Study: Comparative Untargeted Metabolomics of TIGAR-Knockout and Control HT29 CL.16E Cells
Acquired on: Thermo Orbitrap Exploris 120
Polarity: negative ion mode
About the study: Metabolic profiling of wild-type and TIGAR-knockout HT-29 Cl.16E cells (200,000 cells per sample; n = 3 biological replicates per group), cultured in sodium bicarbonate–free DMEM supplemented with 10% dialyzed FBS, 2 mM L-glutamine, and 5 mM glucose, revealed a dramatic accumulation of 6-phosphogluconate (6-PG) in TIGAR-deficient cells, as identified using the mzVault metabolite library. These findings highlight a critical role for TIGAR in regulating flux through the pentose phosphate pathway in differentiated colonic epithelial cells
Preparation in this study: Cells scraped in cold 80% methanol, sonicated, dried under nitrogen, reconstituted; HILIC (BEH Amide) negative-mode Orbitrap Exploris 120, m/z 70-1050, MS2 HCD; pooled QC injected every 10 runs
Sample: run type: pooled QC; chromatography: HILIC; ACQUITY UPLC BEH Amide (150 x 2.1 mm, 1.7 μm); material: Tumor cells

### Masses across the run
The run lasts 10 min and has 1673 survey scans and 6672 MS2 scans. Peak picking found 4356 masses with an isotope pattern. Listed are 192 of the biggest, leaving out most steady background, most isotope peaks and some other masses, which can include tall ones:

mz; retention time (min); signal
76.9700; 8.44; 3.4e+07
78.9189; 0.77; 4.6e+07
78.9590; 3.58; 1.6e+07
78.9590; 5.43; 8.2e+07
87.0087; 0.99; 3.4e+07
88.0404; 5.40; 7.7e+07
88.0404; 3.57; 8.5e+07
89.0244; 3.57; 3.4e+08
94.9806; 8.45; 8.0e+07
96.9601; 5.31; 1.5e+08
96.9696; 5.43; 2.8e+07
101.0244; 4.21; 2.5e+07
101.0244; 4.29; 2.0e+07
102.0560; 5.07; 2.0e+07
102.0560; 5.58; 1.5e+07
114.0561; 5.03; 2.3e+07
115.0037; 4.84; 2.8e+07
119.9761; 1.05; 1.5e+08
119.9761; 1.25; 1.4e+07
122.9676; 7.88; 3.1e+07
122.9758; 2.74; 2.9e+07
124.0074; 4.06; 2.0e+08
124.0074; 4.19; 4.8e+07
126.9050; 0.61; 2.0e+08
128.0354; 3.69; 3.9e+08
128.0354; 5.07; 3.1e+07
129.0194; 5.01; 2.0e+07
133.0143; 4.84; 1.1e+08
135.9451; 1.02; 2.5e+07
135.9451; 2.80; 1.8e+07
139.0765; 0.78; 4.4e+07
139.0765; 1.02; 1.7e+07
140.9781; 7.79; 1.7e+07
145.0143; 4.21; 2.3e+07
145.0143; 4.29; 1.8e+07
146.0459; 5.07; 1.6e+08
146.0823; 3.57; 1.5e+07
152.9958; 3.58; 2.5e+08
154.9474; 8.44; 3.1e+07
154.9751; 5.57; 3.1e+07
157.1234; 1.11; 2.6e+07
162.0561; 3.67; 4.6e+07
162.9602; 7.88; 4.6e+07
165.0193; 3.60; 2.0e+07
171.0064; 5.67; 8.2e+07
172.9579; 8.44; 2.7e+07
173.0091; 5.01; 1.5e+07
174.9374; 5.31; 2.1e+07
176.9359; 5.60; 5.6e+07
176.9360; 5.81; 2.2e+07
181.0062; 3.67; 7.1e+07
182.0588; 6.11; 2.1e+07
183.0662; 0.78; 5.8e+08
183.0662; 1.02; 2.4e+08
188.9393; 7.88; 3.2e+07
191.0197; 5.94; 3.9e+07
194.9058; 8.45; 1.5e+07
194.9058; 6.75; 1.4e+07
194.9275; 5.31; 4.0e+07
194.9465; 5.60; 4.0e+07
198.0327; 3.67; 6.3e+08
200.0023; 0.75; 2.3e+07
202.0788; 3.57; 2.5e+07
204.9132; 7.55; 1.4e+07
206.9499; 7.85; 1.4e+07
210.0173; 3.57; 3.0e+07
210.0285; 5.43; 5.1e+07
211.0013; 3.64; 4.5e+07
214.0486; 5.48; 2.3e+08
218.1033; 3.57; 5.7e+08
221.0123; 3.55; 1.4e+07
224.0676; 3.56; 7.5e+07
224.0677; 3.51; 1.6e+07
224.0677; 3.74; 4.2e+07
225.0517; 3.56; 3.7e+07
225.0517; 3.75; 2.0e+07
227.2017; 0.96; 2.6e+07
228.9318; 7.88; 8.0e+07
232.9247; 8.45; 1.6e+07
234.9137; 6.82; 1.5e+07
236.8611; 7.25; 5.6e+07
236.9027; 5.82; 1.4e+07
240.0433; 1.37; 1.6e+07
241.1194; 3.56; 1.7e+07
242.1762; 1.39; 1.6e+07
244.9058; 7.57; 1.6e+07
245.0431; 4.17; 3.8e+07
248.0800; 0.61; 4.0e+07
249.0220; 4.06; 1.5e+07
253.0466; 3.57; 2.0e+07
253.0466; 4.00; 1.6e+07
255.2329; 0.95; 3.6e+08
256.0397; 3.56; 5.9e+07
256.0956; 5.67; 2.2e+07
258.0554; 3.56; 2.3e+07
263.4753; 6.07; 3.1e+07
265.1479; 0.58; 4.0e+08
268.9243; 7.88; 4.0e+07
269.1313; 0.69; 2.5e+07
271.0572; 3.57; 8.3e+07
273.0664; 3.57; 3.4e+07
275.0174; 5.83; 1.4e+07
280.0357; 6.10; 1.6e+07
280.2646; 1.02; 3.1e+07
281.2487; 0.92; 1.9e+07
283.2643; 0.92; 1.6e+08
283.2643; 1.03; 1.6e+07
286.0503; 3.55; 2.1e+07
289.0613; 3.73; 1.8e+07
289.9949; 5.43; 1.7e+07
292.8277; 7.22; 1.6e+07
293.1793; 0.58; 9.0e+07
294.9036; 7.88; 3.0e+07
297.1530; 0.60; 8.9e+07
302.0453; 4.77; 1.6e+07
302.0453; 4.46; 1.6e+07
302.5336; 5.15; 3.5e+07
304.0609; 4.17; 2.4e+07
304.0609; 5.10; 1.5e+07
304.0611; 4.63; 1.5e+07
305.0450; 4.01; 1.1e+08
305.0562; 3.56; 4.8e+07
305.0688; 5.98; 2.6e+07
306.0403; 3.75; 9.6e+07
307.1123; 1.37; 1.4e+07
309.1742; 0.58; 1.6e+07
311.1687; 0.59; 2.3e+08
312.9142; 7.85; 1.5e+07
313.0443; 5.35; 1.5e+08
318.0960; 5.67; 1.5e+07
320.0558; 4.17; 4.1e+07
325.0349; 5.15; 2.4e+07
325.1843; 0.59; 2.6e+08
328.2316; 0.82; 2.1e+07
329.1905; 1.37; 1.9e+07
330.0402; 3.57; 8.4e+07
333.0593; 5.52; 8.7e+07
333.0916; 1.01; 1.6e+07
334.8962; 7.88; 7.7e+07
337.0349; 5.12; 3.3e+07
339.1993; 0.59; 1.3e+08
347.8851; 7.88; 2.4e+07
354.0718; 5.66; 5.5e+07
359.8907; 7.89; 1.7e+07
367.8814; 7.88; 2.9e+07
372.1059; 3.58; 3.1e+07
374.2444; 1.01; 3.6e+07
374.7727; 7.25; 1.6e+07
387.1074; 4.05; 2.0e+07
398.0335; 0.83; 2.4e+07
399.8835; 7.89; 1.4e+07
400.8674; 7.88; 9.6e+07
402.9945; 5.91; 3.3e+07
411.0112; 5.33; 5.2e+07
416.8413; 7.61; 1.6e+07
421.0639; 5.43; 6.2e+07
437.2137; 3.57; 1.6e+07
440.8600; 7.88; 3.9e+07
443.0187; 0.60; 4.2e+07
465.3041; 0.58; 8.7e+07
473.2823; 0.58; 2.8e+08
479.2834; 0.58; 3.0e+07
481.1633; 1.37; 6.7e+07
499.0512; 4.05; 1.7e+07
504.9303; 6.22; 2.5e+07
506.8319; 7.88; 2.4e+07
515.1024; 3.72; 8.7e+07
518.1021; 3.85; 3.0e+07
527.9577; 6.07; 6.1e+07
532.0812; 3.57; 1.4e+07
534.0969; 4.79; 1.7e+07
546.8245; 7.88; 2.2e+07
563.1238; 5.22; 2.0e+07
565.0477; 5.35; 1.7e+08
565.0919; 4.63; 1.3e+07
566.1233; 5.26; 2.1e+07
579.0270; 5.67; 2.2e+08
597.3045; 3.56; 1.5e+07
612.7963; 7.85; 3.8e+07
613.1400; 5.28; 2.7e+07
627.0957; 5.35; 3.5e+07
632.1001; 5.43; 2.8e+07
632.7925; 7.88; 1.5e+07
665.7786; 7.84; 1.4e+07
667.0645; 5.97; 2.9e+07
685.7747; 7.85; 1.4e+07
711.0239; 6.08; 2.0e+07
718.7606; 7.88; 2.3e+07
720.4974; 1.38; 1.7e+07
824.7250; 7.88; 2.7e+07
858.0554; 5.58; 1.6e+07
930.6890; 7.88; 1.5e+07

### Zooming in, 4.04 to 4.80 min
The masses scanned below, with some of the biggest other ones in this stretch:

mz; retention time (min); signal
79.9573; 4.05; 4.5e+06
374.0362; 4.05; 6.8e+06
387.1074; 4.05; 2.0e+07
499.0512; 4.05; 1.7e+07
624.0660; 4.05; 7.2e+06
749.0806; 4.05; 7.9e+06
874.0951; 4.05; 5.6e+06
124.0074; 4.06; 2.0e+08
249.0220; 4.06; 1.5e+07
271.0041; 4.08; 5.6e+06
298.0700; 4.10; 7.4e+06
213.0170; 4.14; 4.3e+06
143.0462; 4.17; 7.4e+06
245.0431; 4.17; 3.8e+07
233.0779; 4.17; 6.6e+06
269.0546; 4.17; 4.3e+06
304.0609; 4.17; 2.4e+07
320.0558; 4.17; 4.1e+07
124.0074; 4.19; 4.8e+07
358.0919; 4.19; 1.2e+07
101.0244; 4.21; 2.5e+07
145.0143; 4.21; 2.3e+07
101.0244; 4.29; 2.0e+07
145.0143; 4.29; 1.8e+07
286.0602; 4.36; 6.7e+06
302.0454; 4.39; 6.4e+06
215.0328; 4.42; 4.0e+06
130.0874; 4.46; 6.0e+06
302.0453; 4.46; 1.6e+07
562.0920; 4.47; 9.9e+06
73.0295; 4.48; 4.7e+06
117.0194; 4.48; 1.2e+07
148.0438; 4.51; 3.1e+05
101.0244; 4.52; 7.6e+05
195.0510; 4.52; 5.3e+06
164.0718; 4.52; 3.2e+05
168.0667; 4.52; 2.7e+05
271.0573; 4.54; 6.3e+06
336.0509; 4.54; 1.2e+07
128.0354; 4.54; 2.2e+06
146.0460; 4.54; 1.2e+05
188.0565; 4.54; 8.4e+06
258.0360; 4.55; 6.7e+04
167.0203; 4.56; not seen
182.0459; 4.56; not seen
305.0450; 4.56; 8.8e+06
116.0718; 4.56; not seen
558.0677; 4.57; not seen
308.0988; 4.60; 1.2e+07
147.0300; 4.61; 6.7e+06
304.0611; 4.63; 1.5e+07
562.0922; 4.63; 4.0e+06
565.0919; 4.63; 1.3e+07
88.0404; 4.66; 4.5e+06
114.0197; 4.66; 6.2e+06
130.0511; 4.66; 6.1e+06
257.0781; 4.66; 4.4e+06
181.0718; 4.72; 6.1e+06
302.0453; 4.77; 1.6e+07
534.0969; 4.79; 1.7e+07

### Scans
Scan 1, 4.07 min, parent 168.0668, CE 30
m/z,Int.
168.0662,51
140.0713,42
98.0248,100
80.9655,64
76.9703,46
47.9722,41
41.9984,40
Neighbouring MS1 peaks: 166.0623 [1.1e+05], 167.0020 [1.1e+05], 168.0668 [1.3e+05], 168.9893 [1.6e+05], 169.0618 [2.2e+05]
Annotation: Ion formula probably C8H10NO3-.
Assigned peaks:
41.9984 = CNO-
98.0248 = C4H4NO2-
140.0713 = C7H10NO2-
168.0662 = C8H10NO3- precursor

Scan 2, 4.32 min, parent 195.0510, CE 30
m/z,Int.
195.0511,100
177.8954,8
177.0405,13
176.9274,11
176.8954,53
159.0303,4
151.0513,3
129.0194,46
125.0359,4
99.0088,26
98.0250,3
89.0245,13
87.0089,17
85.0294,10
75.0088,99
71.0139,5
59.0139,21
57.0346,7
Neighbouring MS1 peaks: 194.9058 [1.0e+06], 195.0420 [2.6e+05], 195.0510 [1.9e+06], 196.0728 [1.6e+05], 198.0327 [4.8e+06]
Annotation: Level 3: C6H12O7 | [M-H]- | Gluconic acid or isomer | O=C(O)C(O)C(O)C(O)C(O)CO. Compound class: Organooxygen compounds.
Assigned peaks:
57.0346 = C3H5O-
59.0139 = C2H3O2-
71.0139 = C3H3O2-
75.0088 = C2H3O3-
85.0294 = C4H5O2-
87.0089 = C3H3O3-
89.0245 = C3H5O3-
99.0088 = C4H3O3-
129.0194 = C5H5O4-
159.0303 = C6H7O5-
177.0405 = C6H9O6-
195.0511 = C6H11O7- precursor

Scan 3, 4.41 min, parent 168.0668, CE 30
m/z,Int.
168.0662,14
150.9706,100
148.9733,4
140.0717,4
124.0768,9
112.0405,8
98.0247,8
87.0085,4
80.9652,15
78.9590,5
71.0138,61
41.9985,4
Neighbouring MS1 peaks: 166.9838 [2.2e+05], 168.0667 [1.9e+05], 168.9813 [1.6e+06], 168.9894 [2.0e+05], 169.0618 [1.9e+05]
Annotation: Ion formula probably C8H10NO3-. Much of the strong signal is not assigned to this ion.

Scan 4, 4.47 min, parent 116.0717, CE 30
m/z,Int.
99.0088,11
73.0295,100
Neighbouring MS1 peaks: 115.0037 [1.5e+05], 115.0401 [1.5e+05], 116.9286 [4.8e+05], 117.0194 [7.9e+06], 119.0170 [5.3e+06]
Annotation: Likely formula C5H11NO2 ([M-H]-, ion C5H10NO2-). Class: Carboxylic acids and derivatives.
Candidates for C5H11NO2 [M-H]-, with the chance of each:
3-amino-2-methylbutanoic acid, CC(N)C(C)C(=O)O: 46%
2-methyl-3-(methylamino)propanoic acid, CNCC(C)C(=O)O: 4%
not listed: 50%
Assigned peaks:
73.0295 = C3H5O2-

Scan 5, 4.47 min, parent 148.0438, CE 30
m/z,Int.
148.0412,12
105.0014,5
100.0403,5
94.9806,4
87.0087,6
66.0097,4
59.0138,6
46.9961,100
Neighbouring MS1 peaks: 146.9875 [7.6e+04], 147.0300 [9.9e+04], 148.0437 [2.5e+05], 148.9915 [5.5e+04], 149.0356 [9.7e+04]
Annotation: Likely Methionine, CSCCC(N)C(=O)O (C5H11NO2S, [M-H]-).
Candidates for C5H11NO2S [M-H]-, with the chance of each:
Methionine, CSCCC(N)C(=O)O: 72%
N-hydroxy-4-methylsulfanylbutanamide, CSCCCC(=O)NO: 3%
not listed: 25%
Assigned peaks:
46.9961 = CH3S-
59.0138 = C2H3O2- acetate or sugar cross-ring ion
100.0403 = C4H6NO2-
105.0014 = C3H5O2S-

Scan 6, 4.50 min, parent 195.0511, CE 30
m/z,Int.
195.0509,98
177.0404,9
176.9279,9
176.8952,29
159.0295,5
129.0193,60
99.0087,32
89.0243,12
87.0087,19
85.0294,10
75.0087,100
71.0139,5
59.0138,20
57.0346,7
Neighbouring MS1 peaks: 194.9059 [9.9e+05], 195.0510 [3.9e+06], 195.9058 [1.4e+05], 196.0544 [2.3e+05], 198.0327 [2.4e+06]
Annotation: Formula C6H12O7, ion [M-H]-. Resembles Gluconic acid (O=C(O)C(O)C(O)C(O)C(O)CO) but not peak for peak; possibly an isomer. Compound class: Organic oxygen compounds > Organooxygen compounds.
Assigned peaks:
57.0346 = C3H5O-
59.0138 = C2H3O2-
71.0139 = C3H3O2-
75.0087 = C2H3O3-
85.0294 = C4H5O2-
87.0087 = C3H3O3-
89.0243 = C3H5O3-
99.0087 = C4H3O3-
129.0193 = C5H5O4-
159.0295 = C6H7O5-
177.0404 = C6H9O6-
195.0509 = C6H11O7- precursor

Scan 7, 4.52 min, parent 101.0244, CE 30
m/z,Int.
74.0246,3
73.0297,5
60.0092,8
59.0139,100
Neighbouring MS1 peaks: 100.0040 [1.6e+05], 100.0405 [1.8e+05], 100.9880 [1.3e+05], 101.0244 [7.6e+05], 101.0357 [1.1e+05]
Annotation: Likely formula C4H6O3 ([M-H]-, ion C4H5O3-).
Candidates for C4H6O3 [M-H]-, with the chance of each:
Acetic anhydride, CC(=O)OC(C)=O: 20%
3,4-dihydroxybut-3-en-2-one, CC(=O)C(O)=CO: 17%
Methyl pyruvate, COC(=O)C(C)=O: 4%
not listed: 59%
Assigned peaks:
59.0139 = C2H3O2-
73.0297 = C3H5O2-

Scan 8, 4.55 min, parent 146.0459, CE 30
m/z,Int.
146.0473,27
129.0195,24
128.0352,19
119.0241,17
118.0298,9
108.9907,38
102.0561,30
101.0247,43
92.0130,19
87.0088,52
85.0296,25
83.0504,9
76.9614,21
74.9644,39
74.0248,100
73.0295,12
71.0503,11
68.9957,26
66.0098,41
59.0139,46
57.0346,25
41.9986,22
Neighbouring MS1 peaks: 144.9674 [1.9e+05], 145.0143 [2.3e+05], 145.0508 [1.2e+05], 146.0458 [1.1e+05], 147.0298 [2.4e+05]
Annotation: Composition C5H8NO4-; not identified further.
Assigned peaks:
41.9986 = CNO-
57.0346 = C3H5O-
59.0139 = C2H3O2-
71.0503 = C4H7O-
73.0295 = C3H5O2-
74.0248 = C2H4NO2-
85.0296 = C4H5O2-
87.0088 = C3H3O3-
101.0247 = C4H5O3-
102.0561 = C4H8NO2-
128.0352 = C5H6NO3-
129.0195 = C5H5O4-
146.0473 = C5H8NO4- precursor

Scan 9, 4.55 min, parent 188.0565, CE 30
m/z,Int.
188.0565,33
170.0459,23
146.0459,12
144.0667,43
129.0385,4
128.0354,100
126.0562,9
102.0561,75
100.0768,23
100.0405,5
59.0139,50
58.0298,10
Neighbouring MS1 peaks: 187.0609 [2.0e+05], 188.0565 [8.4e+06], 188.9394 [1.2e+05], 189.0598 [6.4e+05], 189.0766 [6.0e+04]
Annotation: C7H11NO5, seen as [M-H]-. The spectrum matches N-acetyl-dl-glutamic acid, CC(=O)NC(CCC(=O)O)C(=O)O (MSI level 2). Belongs to Organic acids and derivatives > Carboxylic acids and derivatives.
Assigned peaks:
58.0298 = C2H4NO-
59.0139 = C2H3O2- acetate or sugar cross-ring ion
100.0405 = C4H6NO2-
100.0768 = C5H10NO-
102.0561 = C4H8NO2-
126.0562 = C6H8NO2-
128.0354 = C5H6NO3- (*CC(NC(C)=O)C(=O)O)
144.0667 = C6H10NO3-
146.0459 = C5H8NO4-
170.0459 = C7H8NO4-
188.0565 = C7H10NO5- precursor

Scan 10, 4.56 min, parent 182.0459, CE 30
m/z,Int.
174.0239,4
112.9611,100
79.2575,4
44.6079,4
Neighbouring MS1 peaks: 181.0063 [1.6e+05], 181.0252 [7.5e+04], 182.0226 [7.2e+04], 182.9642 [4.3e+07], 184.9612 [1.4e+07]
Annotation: Ion formula probably C8H8NO4-. This ion alone may not settle the call. Much of the strong signal is not assigned to this ion.

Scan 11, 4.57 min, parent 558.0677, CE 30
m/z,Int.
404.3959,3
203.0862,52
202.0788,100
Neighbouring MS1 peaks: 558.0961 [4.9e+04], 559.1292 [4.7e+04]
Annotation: Formula candidates: C28H16NO12-, score 0.57. Top candidate: [M-H]- of C28H17NO12.

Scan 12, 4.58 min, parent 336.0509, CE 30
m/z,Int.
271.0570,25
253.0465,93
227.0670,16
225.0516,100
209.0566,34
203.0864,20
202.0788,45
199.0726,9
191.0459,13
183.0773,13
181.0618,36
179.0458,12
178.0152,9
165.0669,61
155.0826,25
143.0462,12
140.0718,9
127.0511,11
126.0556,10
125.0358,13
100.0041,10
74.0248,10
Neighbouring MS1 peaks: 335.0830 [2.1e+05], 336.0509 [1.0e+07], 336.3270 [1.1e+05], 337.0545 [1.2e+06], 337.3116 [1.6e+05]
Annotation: Formula candidates: C10H14N3O8S-, score 0.87. Top candidate: [M-H]- of C10H15N3O8S. If C10H14N3O8S-: assigned product ions: 271.0570 C10H11N2O7-, 253.0465 C10H9N2O6-, 227.0670 C9H11N2O5-, 225.0516 C9H9N2O5-, 209.0566 C9H9N2O4-, 199.0726 C8H11N2O4-, 191.0459 C9H7N2O3-, 183.0773 C8H11N2O3-, 181.0618 C8H9N2O3-, 179.0458 C8H7N2O3-, 165.0669 C8H9N2O2-, 155.0826 C7H11N2O2-, 143.0462 C5H7N2O3-, 140.0718 C7H10NO2-, 127.0511 C5H7N2O2-, 126.0556 C6H8NO2-, 125.0358 C5H5N2O2-, 100.0041 C3H2NO3-, 74.0248 C2H4NO2-.

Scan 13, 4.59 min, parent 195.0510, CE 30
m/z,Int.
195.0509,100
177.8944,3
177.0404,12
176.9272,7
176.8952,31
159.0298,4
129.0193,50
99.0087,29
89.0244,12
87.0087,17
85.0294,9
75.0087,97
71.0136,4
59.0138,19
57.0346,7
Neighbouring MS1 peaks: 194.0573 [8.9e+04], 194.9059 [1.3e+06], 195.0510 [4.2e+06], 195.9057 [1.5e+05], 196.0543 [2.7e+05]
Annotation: Level 3: C6H12O7 | [M-H]- | Gluconic acid or isomer | O=C(O)C(O)C(O)C(O)C(O)CO. Compound class: Organic oxygen compounds > Organooxygen compounds.
Assigned peaks:
57.0346 = C3H5O-
59.0138 = C2H3O2-
71.0136 = C3H3O2-
75.0087 = C2H3O3-
85.0294 = C4H5O2-
87.0087 = C3H3O3-
89.0244 = C3H5O3-
99.0087 = C4H3O3-
129.0193 = C5H5O4-
159.0298 = C6H7O5-
177.0404 = C6H9O6-
195.0509 = C6H11O7- precursor

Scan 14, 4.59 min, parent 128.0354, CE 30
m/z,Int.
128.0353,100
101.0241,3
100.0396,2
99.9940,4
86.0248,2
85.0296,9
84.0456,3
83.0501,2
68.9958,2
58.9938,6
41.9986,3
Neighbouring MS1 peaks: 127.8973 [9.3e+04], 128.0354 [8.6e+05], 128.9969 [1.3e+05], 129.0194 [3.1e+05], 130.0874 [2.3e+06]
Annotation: Composition C5H6NO3-; not identified further.
Assigned peaks:
41.9986 = CNO-
84.0456 = C4H6NO-
85.0296 = C4H5O2-
86.0248 = C3H4NO2-
100.0396 = C4H6NO2-
101.0241 = C4H5O3-
128.0353 = C5H6NO3- precursor

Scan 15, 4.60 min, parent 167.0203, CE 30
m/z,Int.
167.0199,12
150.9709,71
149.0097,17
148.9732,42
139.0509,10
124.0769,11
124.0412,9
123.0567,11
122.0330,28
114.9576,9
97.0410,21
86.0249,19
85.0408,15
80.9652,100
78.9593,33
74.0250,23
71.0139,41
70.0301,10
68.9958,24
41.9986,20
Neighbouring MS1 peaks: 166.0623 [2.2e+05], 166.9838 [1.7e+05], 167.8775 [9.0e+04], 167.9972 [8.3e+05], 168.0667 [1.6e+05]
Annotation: Likely inorganic or metal-containing ion. This scan alone may not settle the call.

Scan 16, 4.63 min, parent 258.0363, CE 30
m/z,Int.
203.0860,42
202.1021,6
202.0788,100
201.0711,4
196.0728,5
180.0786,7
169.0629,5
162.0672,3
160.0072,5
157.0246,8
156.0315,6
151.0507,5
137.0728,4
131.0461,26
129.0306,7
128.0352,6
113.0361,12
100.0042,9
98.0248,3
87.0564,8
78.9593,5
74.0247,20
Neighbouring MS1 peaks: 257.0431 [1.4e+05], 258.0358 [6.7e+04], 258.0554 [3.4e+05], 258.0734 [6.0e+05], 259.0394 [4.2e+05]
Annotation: Fragments with one fitting formula: 128.0352 C5H6NO3-, 113.0361 C4H5N2O2-, 100.0042 C3H2NO3-, 74.0247 C2H4NO2-. Commonly read as 74.0247 (glycinate), though other structures fit. The spectrum may be mixed.

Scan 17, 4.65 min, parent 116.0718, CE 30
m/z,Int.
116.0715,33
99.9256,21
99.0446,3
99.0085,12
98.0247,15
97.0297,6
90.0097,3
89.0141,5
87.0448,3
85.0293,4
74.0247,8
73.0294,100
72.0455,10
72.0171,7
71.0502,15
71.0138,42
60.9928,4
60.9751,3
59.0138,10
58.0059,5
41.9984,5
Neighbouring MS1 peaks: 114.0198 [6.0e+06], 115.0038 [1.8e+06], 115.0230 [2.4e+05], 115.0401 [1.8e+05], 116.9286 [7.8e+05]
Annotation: Likely formula C5H11NO2 ([M-H]-, ion C5H10NO2-). Class: Carboxylic acids and derivatives.
Assigned peaks:
41.9984 = CNO-
59.0138 = C2H3O2-
71.0138 = C3H3O2-
71.0502 = C4H7O-
72.0455 = C3H6NO-
73.0294 = C3H5O2-
74.0247 = C2H4NO2-
85.0293 = C4H5O2-
116.0715 = C5H10NO2- precursor

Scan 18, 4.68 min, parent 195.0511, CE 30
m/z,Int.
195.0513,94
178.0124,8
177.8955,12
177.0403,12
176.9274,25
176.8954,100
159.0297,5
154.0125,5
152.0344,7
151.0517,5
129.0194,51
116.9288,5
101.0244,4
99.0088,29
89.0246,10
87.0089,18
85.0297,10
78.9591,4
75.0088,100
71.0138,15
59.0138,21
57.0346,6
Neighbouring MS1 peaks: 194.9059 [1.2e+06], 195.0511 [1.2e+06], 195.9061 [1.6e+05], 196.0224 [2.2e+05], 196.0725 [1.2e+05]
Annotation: Likely Gluconic acid, O=C(O)C(O)C(O)C(O)C(O)CO or a close isomer (C6H12O7, [M-H]-). Class: Organooxygen compounds. The spectrum may be mixed.
Assigned peaks:
57.0346 = C3H5O-
59.0138 = C2H3O2-
71.0138 = C3H3O2-
75.0088 = C2H3O3-
85.0297 = C4H5O2-
87.0089 = C3H3O3-
89.0246 = C3H5O3-
99.0088 = C4H3O3-
101.0244 = C4H5O3-
129.0194 = C5H5O4-
159.0297 = C6H7O5-
177.0403 = C6H9O6-
195.0513 = C6H11O7- precursor

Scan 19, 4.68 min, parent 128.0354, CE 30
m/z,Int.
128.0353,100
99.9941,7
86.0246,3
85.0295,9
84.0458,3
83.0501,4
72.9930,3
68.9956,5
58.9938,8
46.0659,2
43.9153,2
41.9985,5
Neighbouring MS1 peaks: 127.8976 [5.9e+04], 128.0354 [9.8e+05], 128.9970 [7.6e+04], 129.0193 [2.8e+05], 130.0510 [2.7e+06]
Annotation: Composition C5H6NO3-; not identified further.

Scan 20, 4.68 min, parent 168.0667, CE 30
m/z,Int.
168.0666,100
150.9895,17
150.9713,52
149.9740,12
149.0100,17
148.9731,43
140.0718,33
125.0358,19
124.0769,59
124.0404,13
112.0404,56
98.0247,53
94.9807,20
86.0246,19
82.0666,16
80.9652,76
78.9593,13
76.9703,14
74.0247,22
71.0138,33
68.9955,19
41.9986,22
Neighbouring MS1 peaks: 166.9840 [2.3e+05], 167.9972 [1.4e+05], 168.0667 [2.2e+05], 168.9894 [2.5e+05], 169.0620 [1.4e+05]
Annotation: Ion formula probably C8H10NO3-. The spectrum may be mixed.
Assigned peaks:
41.9986 = CNO-
71.0138 = C3H3O2-
74.0247 = C2H4NO2-
82.0666 = C5H8N-
86.0246 = C3H4NO2-
98.0247 = C4H4NO2-
112.0404 = C5H6NO2-
124.0404 = C6H6NO2-
124.0769 = C7H10NO-
140.0718 = C7H10NO2-
168.0666 = C8H10NO3- precursor

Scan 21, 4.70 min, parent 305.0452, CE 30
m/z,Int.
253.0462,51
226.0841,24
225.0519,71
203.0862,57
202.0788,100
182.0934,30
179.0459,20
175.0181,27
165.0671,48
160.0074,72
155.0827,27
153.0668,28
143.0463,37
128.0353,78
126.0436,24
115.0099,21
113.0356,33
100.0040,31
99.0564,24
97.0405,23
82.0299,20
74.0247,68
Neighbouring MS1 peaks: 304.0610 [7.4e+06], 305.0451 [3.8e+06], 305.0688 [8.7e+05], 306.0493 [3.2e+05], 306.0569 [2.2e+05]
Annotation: Ion formula probably C10H13N2O7S-.
Assigned peaks:
74.0247 = C2H4NO2-
82.0299 = C4H4NO-
97.0405 = C4H5N2O-
99.0564 = C4H7N2O-
100.0040 = C3H2NO3-
113.0356 = C4H5N2O2-
126.0436 = C5H6N2O2-•
128.0353 = C5H6NO3-
143.0463 = C5H7N2O3-
153.0668 = C7H9N2O2-
155.0827 = C7H11N2O2-
160.0074 = C5H6NO3S-
165.0671 = C8H9N2O2-
175.0181 = C5H7N2O3S-
179.0459 = C8H7N2O3-
225.0519 = C9H9N2O5-
253.0462 = C10H9N2O6-

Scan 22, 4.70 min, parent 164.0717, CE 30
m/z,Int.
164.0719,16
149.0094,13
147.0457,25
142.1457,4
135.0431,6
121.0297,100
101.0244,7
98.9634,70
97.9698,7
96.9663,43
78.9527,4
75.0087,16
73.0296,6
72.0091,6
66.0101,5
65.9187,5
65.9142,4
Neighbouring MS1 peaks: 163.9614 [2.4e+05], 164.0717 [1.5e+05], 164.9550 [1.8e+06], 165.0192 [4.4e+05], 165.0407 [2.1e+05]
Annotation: [M-H]- of C9H11NO2; a weak lead is Phenylalanine, NC(Cc1ccccc1)C(=O)O or something close to it. The spectrum may be mixed.

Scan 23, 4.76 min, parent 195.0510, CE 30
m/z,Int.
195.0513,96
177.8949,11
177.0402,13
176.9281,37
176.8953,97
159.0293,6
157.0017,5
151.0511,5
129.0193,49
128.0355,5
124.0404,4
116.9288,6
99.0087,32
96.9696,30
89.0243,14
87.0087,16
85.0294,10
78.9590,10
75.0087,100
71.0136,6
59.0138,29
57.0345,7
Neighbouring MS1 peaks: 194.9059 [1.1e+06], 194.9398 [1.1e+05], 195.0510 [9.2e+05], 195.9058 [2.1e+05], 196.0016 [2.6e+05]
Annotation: Likely Gluconic acid, O=C(O)C(O)C(O)C(O)C(O)CO or a close isomer (C6H12O7, [M-H]-). Class: Organooxygen compounds. The spectrum may be mixed.
Assigned peaks:
57.0345 = C3H5O-
59.0138 = C2H3O2-
71.0136 = C3H3O2-
75.0087 = C2H3O3-
85.0294 = C4H5O2-
87.0087 = C3H3O3-
89.0243 = C3H5O3-
99.0087 = C4H3O3-
129.0193 = C5H5O4-
159.0293 = C6H7O5-
177.0402 = C6H9O6-
195.0513 = C6H11O7- precursor

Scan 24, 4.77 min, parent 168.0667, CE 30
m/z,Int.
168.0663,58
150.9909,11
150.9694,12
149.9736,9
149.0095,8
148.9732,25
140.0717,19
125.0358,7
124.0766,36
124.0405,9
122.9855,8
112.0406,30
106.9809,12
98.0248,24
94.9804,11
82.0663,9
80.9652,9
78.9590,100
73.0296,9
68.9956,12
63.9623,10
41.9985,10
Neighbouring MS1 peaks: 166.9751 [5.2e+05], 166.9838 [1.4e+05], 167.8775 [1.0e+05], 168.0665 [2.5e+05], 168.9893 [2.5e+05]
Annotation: Ion formula probably C8H10NO3-.

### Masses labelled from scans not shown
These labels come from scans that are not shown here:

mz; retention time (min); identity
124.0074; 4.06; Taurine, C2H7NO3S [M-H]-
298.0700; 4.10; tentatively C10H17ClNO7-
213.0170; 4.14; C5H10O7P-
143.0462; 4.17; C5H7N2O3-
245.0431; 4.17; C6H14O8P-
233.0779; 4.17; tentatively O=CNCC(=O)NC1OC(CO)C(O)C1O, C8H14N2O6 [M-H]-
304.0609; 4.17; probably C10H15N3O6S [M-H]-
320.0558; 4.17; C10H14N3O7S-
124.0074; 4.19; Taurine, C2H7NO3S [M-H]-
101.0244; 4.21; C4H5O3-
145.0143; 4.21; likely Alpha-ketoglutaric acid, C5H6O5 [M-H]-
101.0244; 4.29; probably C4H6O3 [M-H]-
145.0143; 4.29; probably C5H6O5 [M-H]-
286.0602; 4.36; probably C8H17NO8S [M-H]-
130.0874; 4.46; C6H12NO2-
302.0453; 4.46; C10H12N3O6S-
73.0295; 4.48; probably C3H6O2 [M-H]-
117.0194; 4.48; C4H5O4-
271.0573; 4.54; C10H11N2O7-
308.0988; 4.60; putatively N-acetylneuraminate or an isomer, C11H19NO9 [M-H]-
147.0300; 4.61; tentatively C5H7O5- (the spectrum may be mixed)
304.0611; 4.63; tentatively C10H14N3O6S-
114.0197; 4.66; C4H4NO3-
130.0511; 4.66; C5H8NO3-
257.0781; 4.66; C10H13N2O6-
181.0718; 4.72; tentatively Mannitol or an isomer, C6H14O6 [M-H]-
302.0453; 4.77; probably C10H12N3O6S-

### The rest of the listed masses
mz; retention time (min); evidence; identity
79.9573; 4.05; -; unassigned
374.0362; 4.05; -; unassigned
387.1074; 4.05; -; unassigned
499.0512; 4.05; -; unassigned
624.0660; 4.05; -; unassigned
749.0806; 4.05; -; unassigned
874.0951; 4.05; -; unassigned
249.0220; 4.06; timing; probably [2M-H]- of the molecule that gives 124.0074 (Taurine)
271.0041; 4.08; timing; probably [2M+Na-2H]- of the molecule that gives 124.0074 (Taurine)
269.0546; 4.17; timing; probably [M+Cl]- of the molecule that gives 233.0779 (tentatively O=CNCC(=O)NC1OC(CO)C(O)C1O)
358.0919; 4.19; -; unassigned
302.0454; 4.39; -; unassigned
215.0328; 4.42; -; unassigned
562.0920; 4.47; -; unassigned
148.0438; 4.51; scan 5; likely Methionine, C5H11NO2S [M-H]-
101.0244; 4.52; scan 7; probably C4H6O3 [M-H]-
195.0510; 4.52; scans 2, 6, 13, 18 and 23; likely Gluconic acid or an isomer, C6H12O7 [M-H]- (the spectrum may be mixed)
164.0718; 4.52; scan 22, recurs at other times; tentatively Phenylalanine or an isomer, C9H11NO2 [M-H]- (the spectrum may be mixed) (perhaps background, or a peak's tail)
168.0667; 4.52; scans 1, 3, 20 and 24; tentatively C8H10NO3-
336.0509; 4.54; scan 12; unassigned
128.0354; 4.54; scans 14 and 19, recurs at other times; C5H6NO3- (perhaps background, or a peak's tail)
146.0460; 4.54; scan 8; C5H8NO4-
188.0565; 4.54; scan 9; putatively N-acetyl-dl-glutamic acid, C7H11NO5 [M-H]-
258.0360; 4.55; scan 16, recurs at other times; unassigned (perhaps background, or a peak's tail)
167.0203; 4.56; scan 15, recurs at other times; probably an inorganic or metal-containing ion (not in the survey scan, so doubtful) (perhaps background, or a peak's tail)
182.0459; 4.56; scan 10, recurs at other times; tentatively C8H8NO4- (the spectrum may be mixed) (not in the survey scan, so doubtful) (perhaps background, or a peak's tail)
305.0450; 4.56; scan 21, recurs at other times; tentatively C10H13N2O7S- (perhaps background, or a peak's tail)
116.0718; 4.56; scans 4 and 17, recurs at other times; probably C5H11NO2 [M-H]- (not in the survey scan, so doubtful) (perhaps background, or a peak's tail)
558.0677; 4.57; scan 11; unassigned
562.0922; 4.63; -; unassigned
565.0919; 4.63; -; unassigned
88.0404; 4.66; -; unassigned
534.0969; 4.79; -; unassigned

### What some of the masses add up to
- At 4.06 min, 3 masses probably come from one molecule, Taurine (C2H7NO3S): 124.0074 [M-H]-, 249.0220 [2M-H]- and 271.0041 [2M+Na-2H]-.
- At 4.17 min, 2 masses probably come from one molecule, tentatively O=CNCC(=O)NC1OC(CO)C(O)C1O (C8H14N2O6): 233.0779 [M-H]- and 269.0546 [M+Cl]-.